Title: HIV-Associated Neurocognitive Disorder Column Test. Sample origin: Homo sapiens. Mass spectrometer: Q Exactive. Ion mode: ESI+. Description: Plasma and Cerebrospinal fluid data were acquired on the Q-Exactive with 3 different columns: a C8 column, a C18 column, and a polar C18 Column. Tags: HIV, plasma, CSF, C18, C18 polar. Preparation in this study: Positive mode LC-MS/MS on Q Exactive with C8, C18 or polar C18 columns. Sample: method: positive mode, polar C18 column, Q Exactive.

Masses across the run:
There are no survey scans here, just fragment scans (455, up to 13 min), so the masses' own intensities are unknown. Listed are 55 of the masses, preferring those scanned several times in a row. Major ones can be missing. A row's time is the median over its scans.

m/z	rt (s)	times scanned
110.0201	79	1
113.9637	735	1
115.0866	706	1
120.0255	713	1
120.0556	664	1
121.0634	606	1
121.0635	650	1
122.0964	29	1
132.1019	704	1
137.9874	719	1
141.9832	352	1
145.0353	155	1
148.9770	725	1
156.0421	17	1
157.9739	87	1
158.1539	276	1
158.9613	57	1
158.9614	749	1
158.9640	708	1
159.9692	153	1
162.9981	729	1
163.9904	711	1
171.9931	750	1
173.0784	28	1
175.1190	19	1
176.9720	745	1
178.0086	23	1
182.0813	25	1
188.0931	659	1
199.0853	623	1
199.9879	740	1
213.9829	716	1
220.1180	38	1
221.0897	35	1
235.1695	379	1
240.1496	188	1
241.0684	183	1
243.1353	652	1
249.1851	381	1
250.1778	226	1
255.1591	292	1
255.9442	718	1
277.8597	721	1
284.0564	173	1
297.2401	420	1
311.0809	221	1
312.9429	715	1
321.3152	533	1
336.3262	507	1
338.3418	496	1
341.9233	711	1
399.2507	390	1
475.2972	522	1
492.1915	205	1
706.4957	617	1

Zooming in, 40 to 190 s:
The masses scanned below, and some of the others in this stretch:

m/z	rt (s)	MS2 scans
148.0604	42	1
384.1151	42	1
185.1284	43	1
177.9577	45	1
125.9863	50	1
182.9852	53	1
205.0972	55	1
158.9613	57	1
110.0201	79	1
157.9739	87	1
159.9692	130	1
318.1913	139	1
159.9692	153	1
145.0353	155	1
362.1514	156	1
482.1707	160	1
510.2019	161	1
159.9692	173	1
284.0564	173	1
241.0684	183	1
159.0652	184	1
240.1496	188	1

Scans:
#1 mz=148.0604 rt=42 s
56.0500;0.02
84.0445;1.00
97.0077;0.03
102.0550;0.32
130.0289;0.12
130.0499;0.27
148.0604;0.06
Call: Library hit: glutamic acid; C5H9NO4; [M+H]+; NC(CCC(=O)O)C(=O)O. Class: Organic acids and derivatives / Carboxylic acids and derivatives.
Annotated peaks:
- m/z 56.0500 C3H6N+ loss of C2H4O4
- m/z 84.0445 C4H6NO+ loss of CH2O2 + H2O
- m/z 102.0550 C4H8NO2+ loss of CH2O2
- m/z 130.0499 C5H8NO3+ loss of H2O
- m/z 148.0604 C5H10NO4+ (precursor)

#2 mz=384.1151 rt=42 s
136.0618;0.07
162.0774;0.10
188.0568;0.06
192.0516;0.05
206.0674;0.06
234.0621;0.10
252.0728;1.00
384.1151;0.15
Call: Neutral formula C14H17N5O8 ([M+H]+); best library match S-N6-succinyladenosine, SMILES O=C(O)CC(Nc1ncnc2c1ncn2C1OC(CO)C(O)C1O)C(=O)O. (Purine nucleosides).
Annotated peaks:
- m/z 136.0618 C5H6N5+ protonated adenine
- m/z 162.0774 C7H8N5+
- m/z 188.0568 C8H6N5O+ loss of C6H12O7
- m/z 192.0516 C7H6N5O2+ loss of C7H12O6
- m/z 206.0674 C8H8N5O2+ loss of C6H10O6
- m/z 234.0621 C9H8N5O3+ loss of C5H10O5
- m/z 252.0728 C9H10N5O4+ loss of C5H8O4
- m/z 384.1151 C14H18N5O8+ (precursor)

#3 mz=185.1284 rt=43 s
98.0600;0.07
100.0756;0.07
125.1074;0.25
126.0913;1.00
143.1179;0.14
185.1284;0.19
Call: Composition C9H17N2O2+; not identified further. (p = 1.00).
Annotated peaks:
- m/z 98.0600 C5H8NO+ loss of C4H9NO
- m/z 100.0756 C5H10NO+ loss of C4H7NO
- m/z 125.1074 C7H13N2+ loss of C2H4O2
- m/z 126.0913 C7H12NO+ loss of C2H5NO
- m/z 143.1179 C7H15N2O+ loss of C2H2O
- m/z 185.1284 C9H17N2O2+ (precursor)

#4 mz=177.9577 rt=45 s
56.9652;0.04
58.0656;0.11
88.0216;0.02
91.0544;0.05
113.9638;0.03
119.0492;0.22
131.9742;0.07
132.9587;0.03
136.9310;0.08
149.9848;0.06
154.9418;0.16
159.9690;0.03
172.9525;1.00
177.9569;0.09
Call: Likely inorganic or metal-containing ion. (p = 0.80)

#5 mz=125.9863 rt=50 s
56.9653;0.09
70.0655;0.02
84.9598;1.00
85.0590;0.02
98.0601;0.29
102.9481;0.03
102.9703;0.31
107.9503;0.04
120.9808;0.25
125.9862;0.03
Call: Reads as calcium adduct ion (CaC3H4NO2+). (p = 0.65)

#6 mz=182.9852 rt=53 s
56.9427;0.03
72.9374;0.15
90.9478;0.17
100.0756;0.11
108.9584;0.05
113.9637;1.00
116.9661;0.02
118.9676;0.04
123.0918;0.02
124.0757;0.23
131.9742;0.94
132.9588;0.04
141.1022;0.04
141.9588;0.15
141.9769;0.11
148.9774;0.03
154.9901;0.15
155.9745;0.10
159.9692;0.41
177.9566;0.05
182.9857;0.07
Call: Likely inorganic or metal-containing ion. (p = 0.80)

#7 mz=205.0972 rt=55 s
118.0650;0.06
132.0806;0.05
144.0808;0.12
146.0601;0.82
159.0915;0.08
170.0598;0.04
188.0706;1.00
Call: Tryptophan, C11H12N2O2, [M+H]+, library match (level 2). SMILES OC(=O)C(N)Cc1c[nH]c2ccccc12 Alternative with the same formula: O=C(O)CNCc1c[nH]c2ccccc12. (Organoheterocyclic compounds / Indoles and derivatives).
Annotated peaks:
- m/z 118.0650 C8H8N+ loss of C3H5NO2
- m/z 132.0806 C9H10N+ loss of C2H3NO2
- m/z 144.0808 C10H10N+ loss of CH3NO2
- m/z 146.0601 C9H8NO+ loss of C2H5NO
- m/z 159.0915 C10H11N2+ loss of CH2O2
- m/z 170.0598 C11H8NO+ loss of H2O + NH3
- m/z 188.0706 C11H10NO2+ loss of NH3

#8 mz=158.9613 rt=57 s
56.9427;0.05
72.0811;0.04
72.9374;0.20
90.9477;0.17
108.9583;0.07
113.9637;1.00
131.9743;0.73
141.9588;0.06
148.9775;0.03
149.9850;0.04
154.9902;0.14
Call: Likely salt cluster ion. (p = 0.80)

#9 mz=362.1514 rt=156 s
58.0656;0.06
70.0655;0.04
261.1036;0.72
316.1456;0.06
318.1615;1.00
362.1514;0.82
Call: Levofloxacin, C18H20FN3O4, [M+H]+, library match (level 2). SMILES N1(c2c(F)cc3c(=O)c(C(=O)O)cn4c3c2OCC4C)CCN(C)CC1. Compound class: Quinolines and derivatives.
Annotated peaks:
- m/z 58.0656 C3H8N+
- m/z 70.0655 C4H8N+
- m/z 261.1036 C14H14FN2O2+ loss of C4H7NO2
- m/z 316.1456 C17H19FN3O2+ loss of CH2O2
- m/z 318.1615 C17H21FN3O2+ loss of CO2
- m/z 362.1514 C18H21FN3O4+ (precursor)

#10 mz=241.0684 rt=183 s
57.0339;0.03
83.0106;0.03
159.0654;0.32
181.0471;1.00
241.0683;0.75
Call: [M+Na]+ of C9H14O6: triacetin, CC(=O)OCC(COC(C)=O)OC(C)=O. (p = 0.91). Likely class: Glycerolipids.
Annotated peaks:
- m/z 159.0654 C7H11O4+ loss of C2H3NaO2
- m/z 181.0471 C7H10NaO4+ loss of C2H4O2
- m/z 241.0683 C9H14NaO6+ (precursor)
Chance of each structure for C9H14O6 [M+Na]+:
- triacetin, CC(=O)OCC(COC(C)=O)OC(C)=O, p=0.91
- not listed, p=0.09

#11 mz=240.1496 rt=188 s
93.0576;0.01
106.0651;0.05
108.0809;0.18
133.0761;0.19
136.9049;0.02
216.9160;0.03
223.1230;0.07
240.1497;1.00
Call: [M+H]+ of C15H17N3: Ditolylguanidine, Cc1ccccc1N=C(N)Nc1ccccc1C. (p = 0.95). Likely class: Benzene and substituted derivatives.
Annotated peaks:
- m/z 106.0651 C7H8N+ loss of C8H10N2
- m/z 108.0809 C7H10N+ loss of C8H8N2
- m/z 133.0761 C8H9N2+ loss of C7H9N
- m/z 223.1230 C15H15N2+ loss of NH3
- m/z 240.1497 C15H18N3+ (precursor)
Chance of each structure for C15H17N3 [M+H]+:
- Ditolylguanidine, Cc1ccccc1N=C(N)Nc1ccccc1C, p=0.95
- not listed, p=0.05

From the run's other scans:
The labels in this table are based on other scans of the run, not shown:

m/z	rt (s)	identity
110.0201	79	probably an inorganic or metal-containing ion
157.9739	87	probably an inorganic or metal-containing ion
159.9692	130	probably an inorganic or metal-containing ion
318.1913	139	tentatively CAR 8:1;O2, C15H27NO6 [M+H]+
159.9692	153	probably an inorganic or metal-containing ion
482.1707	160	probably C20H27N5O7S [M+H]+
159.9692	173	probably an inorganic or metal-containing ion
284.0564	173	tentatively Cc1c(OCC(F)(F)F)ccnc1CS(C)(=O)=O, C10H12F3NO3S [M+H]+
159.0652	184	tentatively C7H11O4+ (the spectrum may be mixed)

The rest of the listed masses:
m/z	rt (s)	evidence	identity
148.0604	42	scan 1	putatively glutamic acid, C5H9NO4 [M+H]+
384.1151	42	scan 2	putatively S-N6-succinyladenosine, C14H17N5O8 [M+H]+
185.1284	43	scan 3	C9H17N2O2+
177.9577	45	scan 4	probably an inorganic or metal-containing ion
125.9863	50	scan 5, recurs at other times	probably a calcium adduct ion (perhaps background, or a peak's tail)
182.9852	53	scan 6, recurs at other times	probably an inorganic or metal-containing ion (perhaps background, or a peak's tail)
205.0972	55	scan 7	putatively Tryptophan or an isomer, C11H12N2O2 [M+H]+
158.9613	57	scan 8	probably a salt cluster ion
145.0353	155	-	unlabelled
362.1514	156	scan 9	putatively Levofloxacin, C18H20FN3O4 [M+H]+
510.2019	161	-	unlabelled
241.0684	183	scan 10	triacetin, C9H14O6 [M+Na]+
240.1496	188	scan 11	Ditolylguanidine, C15H17N3 [M+H]+, usually a lab contaminant